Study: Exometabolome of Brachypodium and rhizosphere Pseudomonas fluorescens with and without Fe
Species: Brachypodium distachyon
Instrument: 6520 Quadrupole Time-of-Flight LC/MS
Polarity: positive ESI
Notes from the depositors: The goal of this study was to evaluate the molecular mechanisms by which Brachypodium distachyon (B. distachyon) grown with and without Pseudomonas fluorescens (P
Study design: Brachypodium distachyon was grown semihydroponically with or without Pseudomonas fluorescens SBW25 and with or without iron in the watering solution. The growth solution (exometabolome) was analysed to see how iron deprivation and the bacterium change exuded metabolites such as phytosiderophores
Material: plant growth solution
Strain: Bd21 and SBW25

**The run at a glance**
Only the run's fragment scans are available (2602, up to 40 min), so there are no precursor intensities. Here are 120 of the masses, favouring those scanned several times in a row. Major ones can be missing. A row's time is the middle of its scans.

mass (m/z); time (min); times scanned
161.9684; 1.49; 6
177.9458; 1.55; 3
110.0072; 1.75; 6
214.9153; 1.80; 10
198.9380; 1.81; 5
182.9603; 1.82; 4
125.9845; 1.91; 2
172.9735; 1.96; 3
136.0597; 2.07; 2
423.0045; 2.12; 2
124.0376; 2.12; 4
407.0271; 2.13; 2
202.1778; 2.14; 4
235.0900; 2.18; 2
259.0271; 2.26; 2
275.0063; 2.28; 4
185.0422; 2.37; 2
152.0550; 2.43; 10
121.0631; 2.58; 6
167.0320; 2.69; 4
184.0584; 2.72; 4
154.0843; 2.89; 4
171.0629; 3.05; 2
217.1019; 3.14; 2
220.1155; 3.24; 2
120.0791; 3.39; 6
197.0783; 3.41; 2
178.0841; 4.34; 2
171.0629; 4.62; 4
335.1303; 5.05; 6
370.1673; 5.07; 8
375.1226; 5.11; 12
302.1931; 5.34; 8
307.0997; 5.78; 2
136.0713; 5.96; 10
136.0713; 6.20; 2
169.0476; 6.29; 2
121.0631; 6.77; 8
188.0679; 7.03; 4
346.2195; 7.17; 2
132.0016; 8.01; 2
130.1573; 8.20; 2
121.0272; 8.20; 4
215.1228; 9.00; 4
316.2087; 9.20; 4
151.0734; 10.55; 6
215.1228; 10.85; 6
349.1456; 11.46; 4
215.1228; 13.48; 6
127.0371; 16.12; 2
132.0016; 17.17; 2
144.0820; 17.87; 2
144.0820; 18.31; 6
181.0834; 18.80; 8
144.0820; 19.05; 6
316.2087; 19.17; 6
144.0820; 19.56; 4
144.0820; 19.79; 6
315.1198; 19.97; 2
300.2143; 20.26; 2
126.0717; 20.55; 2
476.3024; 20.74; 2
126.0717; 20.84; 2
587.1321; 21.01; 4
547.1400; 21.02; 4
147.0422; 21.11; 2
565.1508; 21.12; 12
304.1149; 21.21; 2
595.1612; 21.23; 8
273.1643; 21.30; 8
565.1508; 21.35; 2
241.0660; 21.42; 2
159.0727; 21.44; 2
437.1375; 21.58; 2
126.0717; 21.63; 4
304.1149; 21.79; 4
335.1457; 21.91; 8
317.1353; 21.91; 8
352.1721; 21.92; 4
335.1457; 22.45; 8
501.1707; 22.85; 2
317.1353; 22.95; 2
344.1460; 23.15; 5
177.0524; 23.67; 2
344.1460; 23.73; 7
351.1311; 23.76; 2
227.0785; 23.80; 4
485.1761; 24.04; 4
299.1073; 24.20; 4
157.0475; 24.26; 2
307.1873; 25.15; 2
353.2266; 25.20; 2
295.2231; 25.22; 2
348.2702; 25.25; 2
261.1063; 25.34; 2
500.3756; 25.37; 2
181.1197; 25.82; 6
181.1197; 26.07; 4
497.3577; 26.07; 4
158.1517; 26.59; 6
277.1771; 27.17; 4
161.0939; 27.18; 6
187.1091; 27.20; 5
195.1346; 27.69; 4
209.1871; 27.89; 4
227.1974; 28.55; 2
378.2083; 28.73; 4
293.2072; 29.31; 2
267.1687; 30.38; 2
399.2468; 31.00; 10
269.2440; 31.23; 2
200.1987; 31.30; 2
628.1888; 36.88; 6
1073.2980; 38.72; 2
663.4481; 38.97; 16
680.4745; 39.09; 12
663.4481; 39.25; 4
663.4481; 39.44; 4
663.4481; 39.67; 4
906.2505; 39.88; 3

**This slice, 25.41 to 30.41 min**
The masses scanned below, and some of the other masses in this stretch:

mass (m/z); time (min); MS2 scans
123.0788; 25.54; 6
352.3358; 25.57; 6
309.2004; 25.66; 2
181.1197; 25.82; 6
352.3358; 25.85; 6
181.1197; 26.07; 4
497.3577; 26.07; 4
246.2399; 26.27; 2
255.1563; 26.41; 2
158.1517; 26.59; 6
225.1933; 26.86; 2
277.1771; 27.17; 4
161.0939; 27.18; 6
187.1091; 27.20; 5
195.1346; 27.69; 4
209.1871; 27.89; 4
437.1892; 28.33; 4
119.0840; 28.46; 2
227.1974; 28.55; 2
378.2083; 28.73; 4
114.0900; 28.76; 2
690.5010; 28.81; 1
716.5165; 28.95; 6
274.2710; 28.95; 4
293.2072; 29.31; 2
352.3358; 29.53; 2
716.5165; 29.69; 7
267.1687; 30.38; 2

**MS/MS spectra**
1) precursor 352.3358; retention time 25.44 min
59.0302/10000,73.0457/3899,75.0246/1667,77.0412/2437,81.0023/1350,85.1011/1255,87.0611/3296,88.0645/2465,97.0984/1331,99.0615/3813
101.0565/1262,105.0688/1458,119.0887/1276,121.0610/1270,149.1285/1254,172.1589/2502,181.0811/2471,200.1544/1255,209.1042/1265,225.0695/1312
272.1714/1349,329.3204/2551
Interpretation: Low-mass fragments fit 105.0688 C8H9+, 85.1011 C6H13+.

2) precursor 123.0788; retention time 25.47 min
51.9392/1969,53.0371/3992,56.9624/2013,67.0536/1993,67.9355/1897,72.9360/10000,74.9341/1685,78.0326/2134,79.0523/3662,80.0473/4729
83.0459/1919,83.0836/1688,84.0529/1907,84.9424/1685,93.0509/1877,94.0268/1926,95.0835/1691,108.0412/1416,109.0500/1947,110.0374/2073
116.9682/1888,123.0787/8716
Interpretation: Best ion formula, uncertain: C8H11O+. A better scan would help confirm this. Some main peaks are unassigned, so the spectrum may be mixed.

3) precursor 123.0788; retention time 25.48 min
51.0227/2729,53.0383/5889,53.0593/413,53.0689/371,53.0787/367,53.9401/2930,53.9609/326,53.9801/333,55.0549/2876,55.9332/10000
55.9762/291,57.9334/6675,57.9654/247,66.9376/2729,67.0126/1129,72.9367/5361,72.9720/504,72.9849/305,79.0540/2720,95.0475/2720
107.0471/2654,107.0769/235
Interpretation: Best ion formula, uncertain: C8H11O+. A better scan would help confirm this. Some main peaks are unassigned, so the spectrum may be mixed.

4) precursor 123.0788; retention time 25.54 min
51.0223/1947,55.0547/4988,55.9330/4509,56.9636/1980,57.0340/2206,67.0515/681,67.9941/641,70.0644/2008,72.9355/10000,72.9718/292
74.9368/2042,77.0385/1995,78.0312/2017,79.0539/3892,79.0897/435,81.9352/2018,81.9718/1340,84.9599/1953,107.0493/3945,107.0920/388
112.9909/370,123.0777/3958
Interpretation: Low-mass fragments fit 107.0493 C7H7O+, 79.0539 C6H7+, 77.0385 C6H5+, 57.0340 C3H5O+, 55.0547 C4H7+, 51.0223 C4H3+.

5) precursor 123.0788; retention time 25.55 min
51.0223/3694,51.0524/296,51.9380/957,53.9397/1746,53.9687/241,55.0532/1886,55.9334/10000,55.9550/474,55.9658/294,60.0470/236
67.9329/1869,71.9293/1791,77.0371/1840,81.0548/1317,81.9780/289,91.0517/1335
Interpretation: Best ion formula, uncertain: C8H11O+. A better scan would help confirm this. Some main peaks are unassigned, so the spectrum may be mixed.

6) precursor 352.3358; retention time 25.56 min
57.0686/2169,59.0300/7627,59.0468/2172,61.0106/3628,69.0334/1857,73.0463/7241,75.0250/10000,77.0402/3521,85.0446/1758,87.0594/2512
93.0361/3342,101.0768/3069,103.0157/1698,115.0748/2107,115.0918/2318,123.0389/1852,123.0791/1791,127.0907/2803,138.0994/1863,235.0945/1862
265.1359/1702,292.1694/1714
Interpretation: Low-mass fragments fit 115.0748 C6H11O2+, 69.0334 C4H5O+, 57.0686 C4H9+.

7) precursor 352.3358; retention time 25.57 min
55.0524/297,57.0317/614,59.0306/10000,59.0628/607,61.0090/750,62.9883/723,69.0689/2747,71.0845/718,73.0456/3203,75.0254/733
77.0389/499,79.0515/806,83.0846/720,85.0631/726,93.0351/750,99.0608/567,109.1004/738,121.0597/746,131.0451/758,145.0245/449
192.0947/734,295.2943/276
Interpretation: Low-mass fragments fit 109.1004 C8H13+, 83.0846 C6H11+, 71.0845 C5H11+, 69.0689 C5H9+.

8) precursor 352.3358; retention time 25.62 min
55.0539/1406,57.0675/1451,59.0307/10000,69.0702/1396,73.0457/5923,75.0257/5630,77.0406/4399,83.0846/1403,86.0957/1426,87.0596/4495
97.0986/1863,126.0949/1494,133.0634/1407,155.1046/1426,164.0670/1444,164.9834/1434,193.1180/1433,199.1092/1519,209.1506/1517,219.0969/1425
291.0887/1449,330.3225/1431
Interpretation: Low-mass fragments fit 86.0957 C5H12N+, 83.0846 C6H11+, 69.0702 C5H9+, 55.0539 C4H7+.

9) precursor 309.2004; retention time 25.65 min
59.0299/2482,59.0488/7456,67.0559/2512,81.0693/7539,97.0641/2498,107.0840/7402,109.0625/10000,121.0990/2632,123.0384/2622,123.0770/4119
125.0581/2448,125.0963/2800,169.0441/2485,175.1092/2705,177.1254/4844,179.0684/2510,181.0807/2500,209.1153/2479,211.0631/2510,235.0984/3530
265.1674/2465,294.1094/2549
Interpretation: Low-mass fragments fit 107.0840 C8H11+, 81.0693 C6H9+, 59.0488 C3H7O+.

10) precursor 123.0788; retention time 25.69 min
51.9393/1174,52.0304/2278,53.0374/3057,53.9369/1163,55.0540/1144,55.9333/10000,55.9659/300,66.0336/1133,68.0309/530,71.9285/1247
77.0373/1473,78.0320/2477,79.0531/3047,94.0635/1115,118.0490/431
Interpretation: Best ion formula, uncertain: C8H11O+. A better scan would help confirm this. Some main peaks are unassigned, so the spectrum may be mixed.

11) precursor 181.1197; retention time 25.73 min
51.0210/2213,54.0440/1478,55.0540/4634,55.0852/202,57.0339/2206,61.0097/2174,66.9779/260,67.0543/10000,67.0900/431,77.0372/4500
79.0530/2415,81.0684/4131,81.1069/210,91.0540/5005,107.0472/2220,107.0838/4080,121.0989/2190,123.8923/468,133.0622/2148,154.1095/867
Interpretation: Ion C11H17O2+, likely [M+H]+ of C11H16O2; structure open. A better scan would help confirm this.
Annotated peaks:
55.0540 C4H7+ loss of C7H10O2
57.0339 C3H5O+ loss of C8H12O
67.0543 C5H7+ loss of C6H10O2
77.0372 C6H5+ loss of C5H12O2
79.0530 C6H7+ loss of C5H10O2
81.0684 C6H9+ loss of C5H8O2
91.0540 C7H7+ loss of C4H10O2
107.0472 C7H7O+ loss of C4H10O
107.0838 C8H11+ loss of C3H6O2
Structure candidates for C11H16O2 [M+H]+, most likely first:
Dihydroactinidiolide, CC1(C)CCCC2(C)OC(=O)C=C12, p=0.13
4-(4-methylpent-3-enyl)-2,3-dihydropyran-6-one, CC(C)=CCCC1=CC(=O)OCC1, p=0.05
something else, p=0.82

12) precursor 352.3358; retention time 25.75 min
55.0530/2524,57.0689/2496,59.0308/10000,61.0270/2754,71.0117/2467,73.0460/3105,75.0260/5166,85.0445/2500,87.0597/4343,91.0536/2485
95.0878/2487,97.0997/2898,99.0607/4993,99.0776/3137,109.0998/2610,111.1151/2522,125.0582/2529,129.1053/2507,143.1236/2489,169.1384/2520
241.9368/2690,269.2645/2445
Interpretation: Low-mass fragments fit 111.1151 C8H15+, 109.0998 C8H13+, 97.0997 C7H13+, 91.0536 C7H7+, 71.0117 C3H3O2+, 61.0270 C2H5O2+, 57.0689 C4H9+, 55.0530 C4H7+. Commonly read as 91.0536 (benzyl or tropylium), though other structures fit.

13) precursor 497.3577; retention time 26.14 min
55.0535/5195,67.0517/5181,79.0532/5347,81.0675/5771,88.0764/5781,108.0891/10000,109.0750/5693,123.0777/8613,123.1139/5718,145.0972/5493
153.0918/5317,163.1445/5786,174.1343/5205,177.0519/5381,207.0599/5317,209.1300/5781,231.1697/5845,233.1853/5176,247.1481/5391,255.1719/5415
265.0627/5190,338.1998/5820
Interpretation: Best ion formula, uncertain: C32H49O4+. A better scan would help confirm this. Some main peaks are unassigned, so the spectrum may be mixed.

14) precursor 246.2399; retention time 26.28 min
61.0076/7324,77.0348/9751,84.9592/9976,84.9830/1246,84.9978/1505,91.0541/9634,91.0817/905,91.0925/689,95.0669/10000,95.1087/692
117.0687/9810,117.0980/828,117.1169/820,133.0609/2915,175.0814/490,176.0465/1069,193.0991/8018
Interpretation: Best ion formula, uncertain: C14H32NO2+. A better scan would help confirm this. Some main peaks are unassigned, so the spectrum may be mixed.

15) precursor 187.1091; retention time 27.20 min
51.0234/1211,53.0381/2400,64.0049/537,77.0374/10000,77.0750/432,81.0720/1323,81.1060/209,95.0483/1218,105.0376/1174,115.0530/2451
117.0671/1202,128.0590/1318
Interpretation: Ion C13H15O+, likely [M+H]+ of C13H14O; structure open. A better scan would help confirm this.
Annotated peaks:
51.0234 C4H3+ loss of C9H12O
53.0381 C4H5+ loss of C9H10O
77.0374 C6H5+ loss of C7H10O
95.0483 C6H7O+ loss of C7H8
115.0530 C9H7+ loss of C4H8O

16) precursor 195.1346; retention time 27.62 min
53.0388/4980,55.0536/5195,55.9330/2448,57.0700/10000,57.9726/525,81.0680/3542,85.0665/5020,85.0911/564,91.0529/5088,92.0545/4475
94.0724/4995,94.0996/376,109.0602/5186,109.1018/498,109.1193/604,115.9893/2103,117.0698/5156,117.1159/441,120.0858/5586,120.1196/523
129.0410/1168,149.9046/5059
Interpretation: Low-mass fragments fit 57.0700 C4H9+, 55.0536 C4H7+.

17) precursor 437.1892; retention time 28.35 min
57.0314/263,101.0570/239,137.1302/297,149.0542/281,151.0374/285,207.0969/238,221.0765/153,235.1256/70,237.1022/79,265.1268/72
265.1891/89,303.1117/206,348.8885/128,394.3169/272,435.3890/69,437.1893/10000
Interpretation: Best ion formula, uncertain: C24H30NaO6+. A better scan would help confirm this.

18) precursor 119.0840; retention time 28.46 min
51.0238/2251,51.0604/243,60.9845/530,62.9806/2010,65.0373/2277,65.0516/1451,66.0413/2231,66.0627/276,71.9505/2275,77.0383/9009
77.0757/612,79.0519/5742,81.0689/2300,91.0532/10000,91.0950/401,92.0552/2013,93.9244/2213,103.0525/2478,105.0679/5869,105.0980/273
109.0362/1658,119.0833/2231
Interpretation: Best ion formula, uncertain: C9H11+.

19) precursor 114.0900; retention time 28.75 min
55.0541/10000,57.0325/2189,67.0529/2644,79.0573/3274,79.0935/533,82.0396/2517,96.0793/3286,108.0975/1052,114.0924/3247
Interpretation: Ion C6H12NO+, likely [M+H]+ of C6H11NO; structure open.
Annotated peaks:
55.0541 C4H7+ loss of C2H5NO
57.0325 C3H5O+ loss of C3H7N
67.0529 C5H7+ loss of CH5NO
96.0793 C6H10N+ loss of H2O
Structure candidates for C6H11NO [M+H]+, most likely first:
Caprolactam, OC1=NCCCCC1, p=0.26
5,5-dimethyl-4,6-dihydrooxazine, CC1(C)CC=NOC1, p=0.03
something else, p=0.71

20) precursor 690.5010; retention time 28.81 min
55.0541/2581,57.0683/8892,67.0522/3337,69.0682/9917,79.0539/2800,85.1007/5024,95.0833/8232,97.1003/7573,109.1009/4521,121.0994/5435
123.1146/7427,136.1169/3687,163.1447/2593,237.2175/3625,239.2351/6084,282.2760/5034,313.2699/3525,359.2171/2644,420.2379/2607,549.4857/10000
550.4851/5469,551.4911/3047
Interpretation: Level 3: PE 32:1 | C37H72NO8P | [M+H]+.
Annotated peaks:
55.0541 C4H7+
69.0682 C5H9+
79.0539 C6H7+
85.1007 C6H13+
97.1003 C7H13+
109.1009 C8H13+
121.0994 C9H13+
239.2351 C16H31O+
282.2760 C18H36NO+
313.2699 C19H37O3+
549.4857 C35H65O4+ loss of C2H8NO4P

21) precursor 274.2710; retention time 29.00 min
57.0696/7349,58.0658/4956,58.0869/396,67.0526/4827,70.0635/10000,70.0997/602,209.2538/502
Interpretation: Ion formula C16H36NO2+; adduct and structure open.
Annotated peaks:
57.0696 C4H9+
67.0526 C5H7+

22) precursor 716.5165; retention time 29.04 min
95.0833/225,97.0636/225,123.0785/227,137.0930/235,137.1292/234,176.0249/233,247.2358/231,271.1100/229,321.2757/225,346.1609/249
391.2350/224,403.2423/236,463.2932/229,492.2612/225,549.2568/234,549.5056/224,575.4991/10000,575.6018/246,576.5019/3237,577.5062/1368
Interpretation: phosphatidylethanolamine; PE 34:2; C39H74NO8P; [M+H]+.
Annotated peaks:
575.4991 C37H67O4+ loss of C2H8NO4P

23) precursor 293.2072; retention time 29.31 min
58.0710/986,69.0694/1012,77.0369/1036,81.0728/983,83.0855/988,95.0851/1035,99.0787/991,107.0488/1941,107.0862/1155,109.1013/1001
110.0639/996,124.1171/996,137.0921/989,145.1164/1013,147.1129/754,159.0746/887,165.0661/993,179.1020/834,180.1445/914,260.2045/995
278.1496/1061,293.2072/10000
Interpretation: Ion formula C18H29O3+; adduct and structure open. A better scan would help confirm this.

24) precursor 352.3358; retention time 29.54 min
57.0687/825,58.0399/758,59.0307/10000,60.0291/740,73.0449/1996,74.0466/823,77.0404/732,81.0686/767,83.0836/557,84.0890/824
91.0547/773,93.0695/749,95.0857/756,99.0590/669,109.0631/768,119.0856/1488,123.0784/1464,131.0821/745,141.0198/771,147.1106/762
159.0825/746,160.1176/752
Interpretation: Low-mass fragments fit 147.1106 C6H15N2O2+, 95.0857 C7H11+, 93.0695 C7H9+, 81.0686 C6H9+, 57.0687 C4H9+.

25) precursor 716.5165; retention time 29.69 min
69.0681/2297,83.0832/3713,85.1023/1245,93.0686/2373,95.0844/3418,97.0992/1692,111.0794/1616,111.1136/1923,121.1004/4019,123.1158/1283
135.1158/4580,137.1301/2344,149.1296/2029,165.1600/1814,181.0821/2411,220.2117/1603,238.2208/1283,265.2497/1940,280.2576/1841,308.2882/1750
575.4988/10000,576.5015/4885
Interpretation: Level 3: PE 34:2 | C39H74NO8P | [M+H]+.
Annotated peaks:
93.0686 C7H9+
95.0844 C7H11+
111.0794 C7H11O+
121.1004 C9H13+
123.1158 C9H15+
135.1158 C10H15+
265.2497 C18H33O+
575.4988 C37H67O4+ loss of C2H8NO4P

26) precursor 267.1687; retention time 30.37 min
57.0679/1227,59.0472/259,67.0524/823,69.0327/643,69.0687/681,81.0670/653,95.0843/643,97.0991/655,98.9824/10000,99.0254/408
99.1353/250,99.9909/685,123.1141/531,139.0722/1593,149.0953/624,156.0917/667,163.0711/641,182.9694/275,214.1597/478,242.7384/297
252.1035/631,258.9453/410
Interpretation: Best ion formula, uncertain: C12H28O4P+. Class: Organic phosphoric acids and derivatives.
Annotated peaks:
69.0327 C4H5O+
69.0687 C5H9+
95.0843 C7H11+
98.9824 H4O4P+ loss of C12H24
149.0953 C10H13O+

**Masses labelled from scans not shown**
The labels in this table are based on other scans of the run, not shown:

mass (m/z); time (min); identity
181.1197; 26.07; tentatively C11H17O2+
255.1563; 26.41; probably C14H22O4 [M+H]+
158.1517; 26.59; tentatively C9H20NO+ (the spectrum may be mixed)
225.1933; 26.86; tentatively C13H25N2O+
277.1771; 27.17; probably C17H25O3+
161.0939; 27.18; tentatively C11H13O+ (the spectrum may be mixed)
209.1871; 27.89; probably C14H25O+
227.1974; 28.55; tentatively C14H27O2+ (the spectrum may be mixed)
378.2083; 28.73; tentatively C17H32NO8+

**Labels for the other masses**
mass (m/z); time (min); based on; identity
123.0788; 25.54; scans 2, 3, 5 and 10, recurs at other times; tentatively C8H11O+ (the spectrum may be mixed) (perhaps background, or a peak's tail)
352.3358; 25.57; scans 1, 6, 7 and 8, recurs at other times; unassigned (perhaps background, or a peak's tail)
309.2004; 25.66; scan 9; unassigned
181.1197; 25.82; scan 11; probably C11H16O2 [M+H]+
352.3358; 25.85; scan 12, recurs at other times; unassigned (perhaps background, or a peak's tail)
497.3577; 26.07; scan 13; tentatively C32H49O4+ (the spectrum may be mixed)
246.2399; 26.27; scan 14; tentatively C14H32NO2+ (the spectrum may be mixed)
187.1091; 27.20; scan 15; probably C13H14O [M+H]+
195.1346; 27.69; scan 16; unassigned
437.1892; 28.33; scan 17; tentatively C24H30NaO6+
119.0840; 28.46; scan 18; tentatively C9H11+
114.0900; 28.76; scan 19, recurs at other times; probably C6H11NO [M+H]+ (perhaps background, or a peak's tail)
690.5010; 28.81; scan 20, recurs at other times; PE 32:1, C37H72NO8P [M+H]+ (perhaps background, or a peak's tail)
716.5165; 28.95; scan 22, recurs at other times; PE 34:2, C39H74NO8P [M+H]+ (perhaps background, or a peak's tail)
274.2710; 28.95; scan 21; C16H36NO2+
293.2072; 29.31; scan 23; probably C18H29O3+
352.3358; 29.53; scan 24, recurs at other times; unassigned (perhaps background, or a peak's tail)
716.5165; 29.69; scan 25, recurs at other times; PE 34:2, C39H74NO8P [M+H]+ (perhaps background, or a peak's tail)
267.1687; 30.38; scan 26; tentatively C12H28O4P+